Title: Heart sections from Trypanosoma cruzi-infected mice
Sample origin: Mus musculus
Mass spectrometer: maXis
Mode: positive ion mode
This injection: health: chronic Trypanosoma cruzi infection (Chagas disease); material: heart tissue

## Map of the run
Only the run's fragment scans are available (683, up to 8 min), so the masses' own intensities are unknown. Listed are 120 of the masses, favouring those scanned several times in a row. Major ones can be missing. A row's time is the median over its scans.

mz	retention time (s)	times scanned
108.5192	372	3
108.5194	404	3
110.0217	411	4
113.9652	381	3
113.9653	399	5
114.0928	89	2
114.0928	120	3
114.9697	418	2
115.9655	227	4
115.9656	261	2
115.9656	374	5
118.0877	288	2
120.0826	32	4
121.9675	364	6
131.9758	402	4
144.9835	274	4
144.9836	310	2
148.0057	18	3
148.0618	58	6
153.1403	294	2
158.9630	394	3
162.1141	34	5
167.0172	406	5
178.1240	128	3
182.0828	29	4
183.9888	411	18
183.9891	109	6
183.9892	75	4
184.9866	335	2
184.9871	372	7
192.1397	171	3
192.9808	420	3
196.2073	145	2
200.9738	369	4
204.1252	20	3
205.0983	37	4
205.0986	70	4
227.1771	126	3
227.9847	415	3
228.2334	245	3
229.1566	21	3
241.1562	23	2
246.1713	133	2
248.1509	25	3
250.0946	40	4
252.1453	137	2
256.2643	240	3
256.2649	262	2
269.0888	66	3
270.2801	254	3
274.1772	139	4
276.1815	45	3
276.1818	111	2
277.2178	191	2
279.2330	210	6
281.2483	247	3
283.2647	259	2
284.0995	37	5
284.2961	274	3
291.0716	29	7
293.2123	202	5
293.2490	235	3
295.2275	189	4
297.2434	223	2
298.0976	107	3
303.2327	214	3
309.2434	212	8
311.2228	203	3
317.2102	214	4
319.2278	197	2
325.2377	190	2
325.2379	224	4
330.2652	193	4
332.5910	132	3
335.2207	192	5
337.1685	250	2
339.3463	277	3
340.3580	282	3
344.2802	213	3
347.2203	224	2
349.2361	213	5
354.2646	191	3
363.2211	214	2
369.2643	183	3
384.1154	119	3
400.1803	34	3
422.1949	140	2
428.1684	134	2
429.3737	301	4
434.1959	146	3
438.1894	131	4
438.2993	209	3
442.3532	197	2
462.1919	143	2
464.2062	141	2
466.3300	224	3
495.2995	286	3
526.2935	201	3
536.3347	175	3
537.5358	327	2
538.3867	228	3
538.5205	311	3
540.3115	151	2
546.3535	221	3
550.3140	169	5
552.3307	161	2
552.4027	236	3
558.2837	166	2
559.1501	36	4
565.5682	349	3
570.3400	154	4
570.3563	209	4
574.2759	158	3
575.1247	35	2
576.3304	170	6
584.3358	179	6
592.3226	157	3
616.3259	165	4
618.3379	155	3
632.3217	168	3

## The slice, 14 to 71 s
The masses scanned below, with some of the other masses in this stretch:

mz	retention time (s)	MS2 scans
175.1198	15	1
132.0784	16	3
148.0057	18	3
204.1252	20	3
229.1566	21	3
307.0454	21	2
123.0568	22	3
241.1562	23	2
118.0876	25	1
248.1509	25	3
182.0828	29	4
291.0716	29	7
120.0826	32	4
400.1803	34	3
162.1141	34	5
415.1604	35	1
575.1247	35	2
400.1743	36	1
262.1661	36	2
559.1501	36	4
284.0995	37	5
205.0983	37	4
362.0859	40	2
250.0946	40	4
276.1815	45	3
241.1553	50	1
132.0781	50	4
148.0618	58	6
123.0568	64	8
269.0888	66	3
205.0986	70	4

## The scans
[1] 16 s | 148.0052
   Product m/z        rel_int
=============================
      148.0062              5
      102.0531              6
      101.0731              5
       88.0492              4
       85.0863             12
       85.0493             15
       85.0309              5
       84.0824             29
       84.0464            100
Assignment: Ion formula probably C4H6NO3S+. A better scan would help confirm this. Much of the strong signal is not assigned to this ion.

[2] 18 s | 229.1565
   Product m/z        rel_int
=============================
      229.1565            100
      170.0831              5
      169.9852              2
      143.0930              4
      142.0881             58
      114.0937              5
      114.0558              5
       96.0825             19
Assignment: [M]+ of C11H21N2O3; best candidate, uncertain: Tmap, CC(C(=O)N1CCCC1C(=O)[O-])[N+](C)(C)C. (p = 0.69).
Candidates, with the chance of each: 69% Tmap, CC(C(=O)N1CCCC1C(=O)[O-])[N+](C)(C)C as [M]+ | 3% C[N+](C)(C)CCC(=O)N1CCCC1C(=O)O as [M]+ (in silico) | 28% none of these
Peak assignments: m/z 96.0825 C6H10N+ (loss of C5H11NO3) | m/z 114.0558 C5H8NO2+ (loss of C6H13NO) | m/z 142.0881 C7H12NO2+ (loss of C4H9NO) | m/z 170.0831 C8H12NO3+ (loss of C3H9N) | m/z 229.1565 C11H21N2O3+ (precursor)

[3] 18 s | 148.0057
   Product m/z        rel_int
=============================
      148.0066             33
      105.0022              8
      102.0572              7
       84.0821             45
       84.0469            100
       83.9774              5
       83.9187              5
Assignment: Ion formula probably C4H6NO3S+. Much of the strong signal is not assigned to this ion.

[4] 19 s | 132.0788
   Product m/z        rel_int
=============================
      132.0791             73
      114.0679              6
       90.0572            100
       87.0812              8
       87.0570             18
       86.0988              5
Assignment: Mass differences fit CH3NO to 87.0570. By mass alone: 87.0570 C3H7N2O+.

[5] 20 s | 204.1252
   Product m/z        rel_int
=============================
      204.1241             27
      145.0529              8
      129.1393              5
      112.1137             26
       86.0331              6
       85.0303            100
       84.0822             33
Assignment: Ion formula probably C9H18NO4+. A better scan would help confirm this. Much of the strong signal is not assigned to this ion.

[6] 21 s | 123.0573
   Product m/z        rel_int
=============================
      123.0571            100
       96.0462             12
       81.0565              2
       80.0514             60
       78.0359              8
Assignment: Mass differences fit HCN to 96.0462, HNCO to 80.0514, CH3NO to 78.0359.

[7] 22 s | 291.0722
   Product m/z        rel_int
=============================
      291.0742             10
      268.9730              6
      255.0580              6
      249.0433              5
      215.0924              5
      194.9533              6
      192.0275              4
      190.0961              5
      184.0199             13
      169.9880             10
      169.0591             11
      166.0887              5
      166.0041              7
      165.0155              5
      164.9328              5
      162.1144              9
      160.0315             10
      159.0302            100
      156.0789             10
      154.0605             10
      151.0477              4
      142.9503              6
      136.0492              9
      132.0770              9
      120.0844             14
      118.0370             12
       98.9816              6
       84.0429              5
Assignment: [M+Na]+ of C10H12N4O5; best candidate, uncertain: Inosine, O=c1nc[nH]c2c1ncn2C1OC(CO)C(O)C1O. (p = 0.69). Likely class: Purine nucleosides. A better scan would help confirm this.
Candidates for C10H12N4O5 [M+Na]+, with the chance of each: 69% Inosine, O=c1nc[nH]c2c1ncn2C1OC(CO)C(O)C1O | 4% Allopurinol riboside, OCC1OC(n2ncc3c(O)ncnc32)C(O)C1O | 27% none of these
Peak assignments: m/z 118.0370 C4H5N3Na+ (loss of C6H7NO5) | m/z 156.0789 C9H11NNa+ (loss of CHN3O5) | m/z 165.0155 C6H6NaO4+ (loss of C4H6N4O)

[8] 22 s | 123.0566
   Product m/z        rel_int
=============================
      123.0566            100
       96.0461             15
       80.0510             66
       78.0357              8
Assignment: Mass differences fit HCN to 96.0461, HNCO to 80.0510, CH3NO to 78.0357. Ranked ion formulas (unconfirmed): C6H7N2O+, score 0.84. If right, neutral C6H6N2O, [M+H]+. If C6H7N2O+: fragment formulas: 96.0461 C5H6NO+, 80.0510 C5H6N+. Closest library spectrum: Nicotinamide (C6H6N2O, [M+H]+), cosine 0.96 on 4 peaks; too weak to name it.

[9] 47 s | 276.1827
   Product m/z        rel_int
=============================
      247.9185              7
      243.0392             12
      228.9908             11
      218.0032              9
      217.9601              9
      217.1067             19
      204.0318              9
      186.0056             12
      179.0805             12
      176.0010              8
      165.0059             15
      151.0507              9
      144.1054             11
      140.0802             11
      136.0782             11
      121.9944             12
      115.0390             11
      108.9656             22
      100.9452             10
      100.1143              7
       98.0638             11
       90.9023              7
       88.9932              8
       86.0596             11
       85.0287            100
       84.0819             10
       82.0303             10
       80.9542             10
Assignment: Likely formula C13H25NO5 ([M+H]+, ion C13H26NO5+). A better scan would help confirm this. (p = 0.73).
Peak assignments: m/z 82.0303 C4H4NO+ | m/z 84.0819 C5H10N+ (loss of C8H16O5) | m/z 85.0287 C4H5O2+ (loss of C9H21NO3) | m/z 86.0596 C4H8NO+ (loss of C9H18O4) | m/z 115.0390 C5H7O3+ (loss of C8H19NO2) | m/z 217.1067 C10H17O5+ (loss of C3H9N)

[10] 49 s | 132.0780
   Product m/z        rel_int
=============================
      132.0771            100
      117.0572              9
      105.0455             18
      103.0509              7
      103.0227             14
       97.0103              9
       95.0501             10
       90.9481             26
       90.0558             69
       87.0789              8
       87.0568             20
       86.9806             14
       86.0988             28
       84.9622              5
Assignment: [M+H]+ of C4H9N3O2, probably Creatine, CN(CC(=O)O)C(=N)N.

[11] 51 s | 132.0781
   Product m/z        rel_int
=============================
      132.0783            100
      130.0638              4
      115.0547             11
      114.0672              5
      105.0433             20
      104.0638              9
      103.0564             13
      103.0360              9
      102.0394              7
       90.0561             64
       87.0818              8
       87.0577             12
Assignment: The ion is C4H10N3O2+. A better scan would help confirm this.

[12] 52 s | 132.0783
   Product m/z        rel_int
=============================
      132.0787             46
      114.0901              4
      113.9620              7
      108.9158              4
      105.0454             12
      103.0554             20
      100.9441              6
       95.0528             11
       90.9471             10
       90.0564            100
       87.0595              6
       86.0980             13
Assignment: [M+H]+ of C4H9N3O2, probably Creatine, CN(CC(=O)O)C(=N)N. (p = 0.72). Likely class: Carboxylic acids and derivatives. A better scan would help confirm this.
Candidates for C4H9N3O2 [M+H]+, with the chance of each: 72% Creatine, CN(CC(=O)O)C(=N)N | 28% none of these
Peak assignments: m/z 90.0564 C3H8NO2+ (loss of CH2N2)

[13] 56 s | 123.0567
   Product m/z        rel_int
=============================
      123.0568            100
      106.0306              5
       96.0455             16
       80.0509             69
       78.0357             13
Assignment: Mass differences fit HCN to 96.0455, HNCO to 80.0509, CH3NO to 78.0357. By mass alone: 80.0509 C5H6N+. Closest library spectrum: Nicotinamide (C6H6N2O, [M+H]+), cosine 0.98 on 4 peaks; too weak to name it.

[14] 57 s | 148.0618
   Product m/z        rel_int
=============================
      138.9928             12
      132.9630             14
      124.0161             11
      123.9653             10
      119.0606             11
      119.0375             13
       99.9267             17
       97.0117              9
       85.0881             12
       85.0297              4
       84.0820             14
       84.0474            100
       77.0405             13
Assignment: The ion is C5H10NO4+. A better scan would help confirm this. Much of the strong signal is not assigned to this ion.

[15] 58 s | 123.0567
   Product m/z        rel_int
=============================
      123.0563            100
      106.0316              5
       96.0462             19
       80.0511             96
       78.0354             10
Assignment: [M+H]+ of C6H6N2O; best candidate, uncertain: Nicotinamide, NC(=O)c1cccnc1. A better scan would help confirm this. (p = 0.67).
Candidates for C6H6N2O [M+H]+, with the chance of each: 67% Nicotinamide, NC(=O)c1cccnc1 | 33% none of these
Peak assignments: m/z 78.0354 C5H4N+ (loss of CH3NO) | m/z 80.0511 C5H6N+ (loss of HNCO) | m/z 123.0563 C6H7N2O+ (precursor)

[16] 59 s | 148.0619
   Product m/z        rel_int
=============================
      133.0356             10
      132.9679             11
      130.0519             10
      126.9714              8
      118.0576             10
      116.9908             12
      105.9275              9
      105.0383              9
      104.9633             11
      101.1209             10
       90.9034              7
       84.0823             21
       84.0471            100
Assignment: Ion formula probably C5H10NO4+. A better scan would help confirm this. Much of the strong signal is not assigned to this ion.

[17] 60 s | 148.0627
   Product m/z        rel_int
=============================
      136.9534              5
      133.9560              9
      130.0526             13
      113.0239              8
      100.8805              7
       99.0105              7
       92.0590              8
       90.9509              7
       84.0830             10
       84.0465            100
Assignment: Mass differences fit H2O to 130.0526, CH2O2 + H2O to 84.0465.

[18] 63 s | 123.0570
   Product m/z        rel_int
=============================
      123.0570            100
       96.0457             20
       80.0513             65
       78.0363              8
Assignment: Mass differences fit HCN to 96.0457, HNCO to 80.0513, CH3NO to 78.0363. By mass alone: 96.0457 C5H6NO+.

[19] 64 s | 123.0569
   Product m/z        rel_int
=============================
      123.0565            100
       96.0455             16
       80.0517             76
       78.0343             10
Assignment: Mass differences fit HCN to 96.0455, HNCO to 80.0517, CH3NO to 78.0343. By mass alone: 78.0343 C5H4N+.

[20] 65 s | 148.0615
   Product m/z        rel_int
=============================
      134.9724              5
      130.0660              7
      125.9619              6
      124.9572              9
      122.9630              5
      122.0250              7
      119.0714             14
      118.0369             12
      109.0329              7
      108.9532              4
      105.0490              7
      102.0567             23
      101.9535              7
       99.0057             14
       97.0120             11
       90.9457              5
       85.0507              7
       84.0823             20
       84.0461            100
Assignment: Likely formula C5H9NO4 ([M+H]+, ion C5H10NO4+). (p = 0.87).
Candidates for C5H9NO4 [M+H]+, with the chance of each: 33% glutamic acid, NC(CCC(=O)O)C(=O)O | 4% threo-beta-Methylaspartic acid, CC(C(=O)O)C(N)C(=O)O | 3% 3-(Carboxymethylamino)propanoic acid, O=C(O)CCNCC(=O)O | 60% none of these
Peak assignments: m/z 84.0461 C4H6NO+ (loss of CH2O2 + H2O) | m/z 102.0567 C4H8NO2+ (loss of CH2O2)

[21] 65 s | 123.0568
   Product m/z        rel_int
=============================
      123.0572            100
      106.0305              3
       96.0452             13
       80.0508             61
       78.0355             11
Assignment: Mass differences fit HCN to 96.0452, HNCO to 80.0508, CH3NO to 78.0355. By mass alone: 80.0508 C5H6N+. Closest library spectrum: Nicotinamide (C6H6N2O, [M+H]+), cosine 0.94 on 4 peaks; too weak to name it.

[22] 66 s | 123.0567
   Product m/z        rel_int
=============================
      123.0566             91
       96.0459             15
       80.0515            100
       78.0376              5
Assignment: Ion formula probably C6H7N2O+. A better scan would help confirm this.

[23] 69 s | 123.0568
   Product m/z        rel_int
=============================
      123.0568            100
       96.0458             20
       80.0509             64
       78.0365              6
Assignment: Mass differences fit HCN to 96.0458, HNCO to 80.0509. By mass alone: 96.0458 C5H6NO+, 80.0509 C5H6N+.

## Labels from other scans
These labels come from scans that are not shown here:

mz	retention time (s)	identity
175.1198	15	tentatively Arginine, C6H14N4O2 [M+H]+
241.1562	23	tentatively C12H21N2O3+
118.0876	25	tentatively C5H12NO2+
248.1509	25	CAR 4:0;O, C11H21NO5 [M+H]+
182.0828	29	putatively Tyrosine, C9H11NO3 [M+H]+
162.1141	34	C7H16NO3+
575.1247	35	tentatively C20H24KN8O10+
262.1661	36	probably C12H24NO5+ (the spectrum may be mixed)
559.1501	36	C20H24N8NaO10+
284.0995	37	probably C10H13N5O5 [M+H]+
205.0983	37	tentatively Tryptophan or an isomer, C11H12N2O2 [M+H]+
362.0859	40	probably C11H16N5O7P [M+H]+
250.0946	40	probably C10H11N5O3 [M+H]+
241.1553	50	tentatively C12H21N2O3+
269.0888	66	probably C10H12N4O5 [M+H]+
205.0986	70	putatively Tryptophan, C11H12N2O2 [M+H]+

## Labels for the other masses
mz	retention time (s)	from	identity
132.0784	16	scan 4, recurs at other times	unassigned (perhaps background, or a peak's tail)
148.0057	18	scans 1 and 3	tentatively C4H6NO3S+ (the spectrum may be mixed)
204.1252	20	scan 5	tentatively C9H18NO4+ (the spectrum may be mixed)
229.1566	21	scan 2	tentatively Tmap, C11H21N2O3 [M]+
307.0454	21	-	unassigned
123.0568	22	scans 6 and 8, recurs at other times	unassigned (perhaps background, or a peak's tail)
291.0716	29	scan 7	tentatively Inosine, C10H12N4O5 [M+Na]+
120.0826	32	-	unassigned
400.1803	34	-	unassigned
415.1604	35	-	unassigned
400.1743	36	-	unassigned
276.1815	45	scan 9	probably C13H25NO5 [M+H]+
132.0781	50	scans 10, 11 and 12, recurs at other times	likely Creatine, C4H9N3O2 [M+H]+ (perhaps background, or a peak's tail)
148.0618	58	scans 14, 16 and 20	probably C5H9NO4 [M+H]+
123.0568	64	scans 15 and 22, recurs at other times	tentatively Nicotinamide, C6H6N2O [M+H]+ (perhaps background, or a peak's tail)